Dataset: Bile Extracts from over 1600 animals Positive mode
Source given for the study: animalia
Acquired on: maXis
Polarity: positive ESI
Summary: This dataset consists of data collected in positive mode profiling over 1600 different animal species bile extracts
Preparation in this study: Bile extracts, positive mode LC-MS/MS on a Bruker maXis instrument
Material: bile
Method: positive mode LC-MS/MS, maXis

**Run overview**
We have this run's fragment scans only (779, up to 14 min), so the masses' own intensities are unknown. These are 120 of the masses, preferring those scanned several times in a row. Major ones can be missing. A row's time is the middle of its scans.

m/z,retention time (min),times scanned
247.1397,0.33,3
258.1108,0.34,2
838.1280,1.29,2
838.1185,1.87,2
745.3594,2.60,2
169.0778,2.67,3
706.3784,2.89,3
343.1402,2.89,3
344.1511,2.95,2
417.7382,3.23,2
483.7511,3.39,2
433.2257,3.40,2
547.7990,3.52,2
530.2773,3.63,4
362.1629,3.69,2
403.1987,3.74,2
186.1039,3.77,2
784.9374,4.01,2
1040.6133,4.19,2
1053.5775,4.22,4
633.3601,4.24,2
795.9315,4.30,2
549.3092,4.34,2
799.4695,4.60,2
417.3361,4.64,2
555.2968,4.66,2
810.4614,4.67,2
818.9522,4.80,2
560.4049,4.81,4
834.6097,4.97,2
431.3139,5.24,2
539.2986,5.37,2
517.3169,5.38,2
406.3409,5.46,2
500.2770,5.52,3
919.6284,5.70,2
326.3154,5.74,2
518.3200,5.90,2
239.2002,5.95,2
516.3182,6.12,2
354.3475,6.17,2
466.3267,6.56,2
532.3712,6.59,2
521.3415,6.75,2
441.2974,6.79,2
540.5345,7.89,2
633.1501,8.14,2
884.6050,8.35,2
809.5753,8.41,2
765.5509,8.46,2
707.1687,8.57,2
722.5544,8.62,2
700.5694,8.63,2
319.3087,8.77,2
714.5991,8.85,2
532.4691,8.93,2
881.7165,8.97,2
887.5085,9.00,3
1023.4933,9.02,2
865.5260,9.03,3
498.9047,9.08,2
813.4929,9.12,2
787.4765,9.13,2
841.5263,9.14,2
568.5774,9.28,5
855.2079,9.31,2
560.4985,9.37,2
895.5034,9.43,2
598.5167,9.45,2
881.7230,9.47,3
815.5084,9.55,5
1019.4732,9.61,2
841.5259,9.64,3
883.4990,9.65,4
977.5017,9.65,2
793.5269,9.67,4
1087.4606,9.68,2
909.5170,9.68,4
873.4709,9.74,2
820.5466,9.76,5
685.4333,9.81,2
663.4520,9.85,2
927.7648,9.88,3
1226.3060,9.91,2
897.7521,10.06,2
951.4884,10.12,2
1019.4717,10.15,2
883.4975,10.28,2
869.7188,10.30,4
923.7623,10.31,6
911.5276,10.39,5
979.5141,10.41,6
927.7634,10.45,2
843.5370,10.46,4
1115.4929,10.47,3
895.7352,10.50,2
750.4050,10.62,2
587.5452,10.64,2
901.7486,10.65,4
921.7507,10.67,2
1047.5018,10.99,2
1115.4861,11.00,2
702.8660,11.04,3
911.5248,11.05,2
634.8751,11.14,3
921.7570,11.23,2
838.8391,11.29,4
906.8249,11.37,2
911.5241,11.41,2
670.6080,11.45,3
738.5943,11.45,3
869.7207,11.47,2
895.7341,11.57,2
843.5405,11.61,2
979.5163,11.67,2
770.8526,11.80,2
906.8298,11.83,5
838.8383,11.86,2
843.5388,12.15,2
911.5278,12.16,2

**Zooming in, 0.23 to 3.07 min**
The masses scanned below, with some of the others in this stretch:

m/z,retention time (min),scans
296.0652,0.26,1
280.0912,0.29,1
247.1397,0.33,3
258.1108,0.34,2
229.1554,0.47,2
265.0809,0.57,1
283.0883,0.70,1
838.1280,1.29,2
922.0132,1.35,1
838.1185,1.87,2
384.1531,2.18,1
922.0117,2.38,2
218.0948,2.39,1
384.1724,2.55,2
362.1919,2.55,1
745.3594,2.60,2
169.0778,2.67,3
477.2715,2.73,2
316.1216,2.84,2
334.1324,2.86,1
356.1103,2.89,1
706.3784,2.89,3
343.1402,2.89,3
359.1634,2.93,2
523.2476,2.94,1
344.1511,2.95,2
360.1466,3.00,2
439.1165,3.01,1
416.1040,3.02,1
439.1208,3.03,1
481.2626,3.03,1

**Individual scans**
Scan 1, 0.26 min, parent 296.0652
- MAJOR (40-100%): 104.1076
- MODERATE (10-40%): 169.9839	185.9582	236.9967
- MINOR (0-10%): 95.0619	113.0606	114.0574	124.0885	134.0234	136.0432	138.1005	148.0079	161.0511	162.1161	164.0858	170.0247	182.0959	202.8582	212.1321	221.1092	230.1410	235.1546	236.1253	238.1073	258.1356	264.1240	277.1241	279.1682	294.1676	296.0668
Likely Glycero-3-phosphocholine, C[N+](C)(C)CCOP(=O)([O-])OCC(O)CO (C8H20NO6P, [M+K]+). This scan alone may not settle the call. Confidence 0.80.
Peak formulas, by exact mass: 104.1076: C5H14NO+ choline; 113.0606: C6H9O2+; 296.0668: C8H20KNO6P+ precursor
Chance of each structure for C8H20NO6P [M+K]+: Glycero-3-phosphocholine, C[N+](C)(C)CCOP(=O)([O-])OCC(O)CO, p=80%; other, p=20%

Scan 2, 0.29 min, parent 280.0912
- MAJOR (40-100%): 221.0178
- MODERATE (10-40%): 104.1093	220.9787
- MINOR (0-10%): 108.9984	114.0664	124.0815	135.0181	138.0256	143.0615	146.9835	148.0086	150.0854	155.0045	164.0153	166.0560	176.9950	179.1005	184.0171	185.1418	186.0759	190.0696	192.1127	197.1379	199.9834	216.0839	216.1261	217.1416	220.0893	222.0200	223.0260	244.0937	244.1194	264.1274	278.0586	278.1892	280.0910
Elutes with scan 1, and together they fit one molecule, C8H20NO6P, as [M+K]+ there and [M+Na]+ here. Likely Glycero-3-phosphocholine, C[N+](C)(C)CCOP(=O)([O-])OCC(O)CO (C8H20NO6P, [M+Na]+). This scan alone may not settle the call. Confidence 0.80.
Peak formulas, by exact mass: 146.9835: C4H4O4P+; 221.0178: C5H11NaO6P+ loss of C3H9N; 280.0910: C8H20NNaO6P+ precursor
Chance of each structure for C8H20NO6P [M+Na]+: Glycero-3-phosphocholine, C[N+](C)(C)CCOP(=O)([O-])OCC(O)CO, p=80%; beta-glycerylphosphocholine, C[N+](C)(C)CCOP(=O)([O-])OC(CO)CO, p=6%; other, p=14%

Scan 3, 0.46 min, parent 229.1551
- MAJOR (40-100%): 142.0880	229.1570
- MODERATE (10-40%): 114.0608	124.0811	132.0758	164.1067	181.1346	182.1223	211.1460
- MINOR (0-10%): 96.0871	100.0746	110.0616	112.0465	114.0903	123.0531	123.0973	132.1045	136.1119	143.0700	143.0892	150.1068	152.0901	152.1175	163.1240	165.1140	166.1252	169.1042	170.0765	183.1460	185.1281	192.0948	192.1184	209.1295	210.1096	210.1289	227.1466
Tentative composition C11H21N2O3+. This scan alone may not settle the call.

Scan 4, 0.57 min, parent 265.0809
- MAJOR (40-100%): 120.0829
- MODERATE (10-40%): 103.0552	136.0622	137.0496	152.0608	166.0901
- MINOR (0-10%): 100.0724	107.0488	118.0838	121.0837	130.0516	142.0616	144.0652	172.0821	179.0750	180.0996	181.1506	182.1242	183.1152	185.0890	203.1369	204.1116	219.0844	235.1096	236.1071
Tentative composition C10H14N2NaO5+. Another ion of the same compound would help confirm this. Some main peaks are unassigned, so the spectrum may be mixed.

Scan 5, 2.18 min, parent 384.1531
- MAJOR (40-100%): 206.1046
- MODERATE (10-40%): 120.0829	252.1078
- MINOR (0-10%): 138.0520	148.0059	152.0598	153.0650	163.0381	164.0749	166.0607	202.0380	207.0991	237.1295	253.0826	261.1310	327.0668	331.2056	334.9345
Ranked ion formulas (unconfirmed): C18H21F3N3O3+ 0.26. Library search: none.

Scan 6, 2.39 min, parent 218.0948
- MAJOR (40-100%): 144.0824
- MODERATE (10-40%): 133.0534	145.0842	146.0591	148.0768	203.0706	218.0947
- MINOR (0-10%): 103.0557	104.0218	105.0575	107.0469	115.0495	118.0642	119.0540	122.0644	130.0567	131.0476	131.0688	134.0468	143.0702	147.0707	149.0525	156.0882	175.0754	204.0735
Tentative composition C11H12N3O2+. This scan alone may not settle the call.

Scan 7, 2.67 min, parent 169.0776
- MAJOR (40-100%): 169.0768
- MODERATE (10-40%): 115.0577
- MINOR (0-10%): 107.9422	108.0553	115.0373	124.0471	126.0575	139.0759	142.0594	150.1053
Composition C11H9N2+; not identified further. This scan alone may not settle the call.

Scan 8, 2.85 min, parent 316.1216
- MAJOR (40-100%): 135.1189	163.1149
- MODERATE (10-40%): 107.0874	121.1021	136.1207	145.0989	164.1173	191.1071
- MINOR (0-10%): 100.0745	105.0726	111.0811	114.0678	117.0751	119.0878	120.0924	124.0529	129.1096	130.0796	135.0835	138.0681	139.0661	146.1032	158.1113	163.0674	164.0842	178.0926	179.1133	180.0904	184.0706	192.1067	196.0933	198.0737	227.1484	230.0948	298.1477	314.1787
Tentative composition C14H22NO5S+. Confidence 0.67.
Peak formulas, by exact mass: 105.0726: C5H13S+; 111.0811: C7H11O+; 119.0878: C6H15S+ loss of C8H7NO5; 121.1021: C9H13+ loss of C5H9NO5S; 135.0835: C6H15OS+ loss of C8H7NO4; 163.1149: C8H19OS+ loss of C6H3NO4; 191.1071: C12H15O2+ loss of C2H7NO3S; 192.1067: C8H18NO2S+ loss of C6H4O3; 198.0737: C9H12NO4+ loss of C5H10OS

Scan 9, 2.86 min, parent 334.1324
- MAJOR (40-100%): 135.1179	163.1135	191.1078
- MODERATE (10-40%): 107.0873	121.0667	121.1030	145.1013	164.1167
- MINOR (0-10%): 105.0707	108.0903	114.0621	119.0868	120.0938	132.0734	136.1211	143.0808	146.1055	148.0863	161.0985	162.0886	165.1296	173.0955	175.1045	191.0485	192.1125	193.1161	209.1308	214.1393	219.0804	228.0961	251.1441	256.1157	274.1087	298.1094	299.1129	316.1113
Tentative composition C14H24NO6S+. Confidence 0.74.
Peak formulas, by exact mass: 119.0868: C9H11+; 121.0667: C5H13OS+; 135.1179: C10H15+ loss of C4H9NO6S; 145.1013: C11H13+; 163.1135: C8H19OS+ loss of C6H5NO5

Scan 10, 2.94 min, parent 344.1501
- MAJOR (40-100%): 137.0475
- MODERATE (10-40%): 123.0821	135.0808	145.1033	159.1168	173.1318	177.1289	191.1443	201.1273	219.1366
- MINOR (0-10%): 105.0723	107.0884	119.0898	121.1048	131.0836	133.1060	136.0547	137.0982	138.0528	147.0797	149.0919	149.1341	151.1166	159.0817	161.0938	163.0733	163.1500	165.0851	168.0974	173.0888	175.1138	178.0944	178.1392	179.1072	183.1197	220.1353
Ranked ion formulas (unconfirmed): C16H26NO5S+ 0.09. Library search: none.

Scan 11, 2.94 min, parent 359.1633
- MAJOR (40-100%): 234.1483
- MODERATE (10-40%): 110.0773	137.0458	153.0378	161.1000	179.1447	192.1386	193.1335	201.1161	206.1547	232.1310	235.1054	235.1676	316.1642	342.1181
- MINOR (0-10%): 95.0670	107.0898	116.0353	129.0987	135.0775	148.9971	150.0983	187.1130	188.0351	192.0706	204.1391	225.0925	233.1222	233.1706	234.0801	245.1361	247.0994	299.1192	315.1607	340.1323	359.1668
Tentative composition C16H27N2O5S+. This scan alone may not settle the call. Confidence 0.73.
Peak formulas, by exact mass: 116.0353: C4H6NO3+; 135.0775: C4H11N2O3+; 137.0458: C4H9O5+; 153.0378: C8H9OS+; 161.1000: C8H17OS+ loss of C8H10N2O4; 179.1447: C12H19O+ loss of C4H8N2O4S; 188.0351: C10H6NO3+; 192.1386: C12H18NO+ loss of C4H9NO4S; 193.1335: C11H17N2O+ loss of C5H10O4S; 232.1310: C14H18NO2+; 234.0801: C9H16NO4S+ loss of C7H11NO; 234.1483: C14H20NO2+ loss of C2H7NO3S; 235.1054: C12H15N2O3+; 235.1676: C15H23O2+ loss of CH4N2O3S; 245.1361: C12H21O5+ loss of C4H6N2S; 247.0994: C11H19O4S+ loss of C5H8N2O; 359.1668: C16H27N2O5S+ precursor

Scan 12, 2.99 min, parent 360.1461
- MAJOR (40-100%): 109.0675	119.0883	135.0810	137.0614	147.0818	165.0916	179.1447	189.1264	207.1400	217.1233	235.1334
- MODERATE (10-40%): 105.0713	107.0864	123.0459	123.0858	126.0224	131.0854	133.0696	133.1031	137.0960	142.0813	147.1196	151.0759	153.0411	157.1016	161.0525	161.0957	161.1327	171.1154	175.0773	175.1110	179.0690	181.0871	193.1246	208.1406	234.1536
By mass alone: 161.1327 C12H17+, 107.0864 C8H11+. Ranked ion formulas (unconfirmed): C16H26NO6S+ 0.46. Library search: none.

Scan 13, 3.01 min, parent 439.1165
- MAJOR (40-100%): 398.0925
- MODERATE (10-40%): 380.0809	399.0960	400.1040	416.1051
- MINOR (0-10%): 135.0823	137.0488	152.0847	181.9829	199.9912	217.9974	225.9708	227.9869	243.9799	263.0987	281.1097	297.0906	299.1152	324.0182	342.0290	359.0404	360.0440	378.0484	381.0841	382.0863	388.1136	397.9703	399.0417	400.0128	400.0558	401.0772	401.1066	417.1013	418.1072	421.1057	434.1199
Ranked ion formulas (unconfirmed): C19H23N2O8S+ 0.22. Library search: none.

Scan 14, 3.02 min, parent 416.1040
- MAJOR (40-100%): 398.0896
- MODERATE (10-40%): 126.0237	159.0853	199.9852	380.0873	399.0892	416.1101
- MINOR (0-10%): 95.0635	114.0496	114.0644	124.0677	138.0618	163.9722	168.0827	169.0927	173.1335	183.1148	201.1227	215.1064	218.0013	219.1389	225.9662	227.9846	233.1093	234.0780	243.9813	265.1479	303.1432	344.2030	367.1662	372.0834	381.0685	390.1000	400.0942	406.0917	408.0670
By mass alone: 114.0644 C4H8N3O+. No formula scored well. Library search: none.

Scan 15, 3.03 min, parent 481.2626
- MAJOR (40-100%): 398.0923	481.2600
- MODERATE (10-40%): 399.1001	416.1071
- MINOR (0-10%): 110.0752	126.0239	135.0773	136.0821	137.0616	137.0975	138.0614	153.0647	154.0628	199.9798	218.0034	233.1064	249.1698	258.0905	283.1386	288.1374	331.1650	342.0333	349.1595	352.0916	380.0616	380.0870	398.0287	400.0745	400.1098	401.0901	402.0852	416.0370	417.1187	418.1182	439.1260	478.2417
Tentative composition C20H42NaO11+. Another ion of the same compound would help confirm this. Some main peaks are unassigned, so the spectrum may be mixed.

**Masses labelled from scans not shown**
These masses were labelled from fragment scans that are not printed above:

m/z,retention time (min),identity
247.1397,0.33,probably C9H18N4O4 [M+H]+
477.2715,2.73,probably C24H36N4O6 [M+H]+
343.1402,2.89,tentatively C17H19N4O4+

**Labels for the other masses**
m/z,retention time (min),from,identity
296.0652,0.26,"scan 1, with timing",probably [M+K]+ of the molecule that gives 280.0912 (likely Glycero-3-phosphocholine)
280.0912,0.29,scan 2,"likely Glycero-3-phosphocholine, C8H20NO6P [M+Na]+"
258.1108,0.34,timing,probably [M+H]+ of the molecule that gives 280.0912 (likely Glycero-3-phosphocholine)
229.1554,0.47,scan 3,tentatively C11H21N2O3+
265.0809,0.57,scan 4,tentatively C10H14N2NaO5+ (the spectrum may be mixed)
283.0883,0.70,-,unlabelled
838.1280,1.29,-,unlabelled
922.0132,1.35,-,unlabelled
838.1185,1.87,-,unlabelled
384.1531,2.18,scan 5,unlabelled
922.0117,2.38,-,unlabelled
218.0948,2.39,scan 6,tentatively C11H12N3O2+
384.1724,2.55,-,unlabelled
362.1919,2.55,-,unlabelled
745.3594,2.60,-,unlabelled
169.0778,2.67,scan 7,probably C11H9N2+
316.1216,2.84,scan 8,tentatively C14H22NO5S+
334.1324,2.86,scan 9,tentatively C14H24NO6S+
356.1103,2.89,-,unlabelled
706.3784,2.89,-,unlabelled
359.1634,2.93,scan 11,tentatively C16H27N2O5S+
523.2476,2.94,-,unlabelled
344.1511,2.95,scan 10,unlabelled
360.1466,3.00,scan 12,unlabelled
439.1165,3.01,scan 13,unlabelled
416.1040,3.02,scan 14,unlabelled
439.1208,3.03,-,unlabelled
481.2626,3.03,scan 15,tentatively C20H42NaO11+ (the spectrum may be mixed)

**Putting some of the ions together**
- At 0.29 min, 3 masses probably come from one molecule, likely Glycero-3-phosphocholine (C8H20NO6P): 280.0912 [M+Na]+, 258.1108 [M+H]+ and 296.0652 [M+K]+.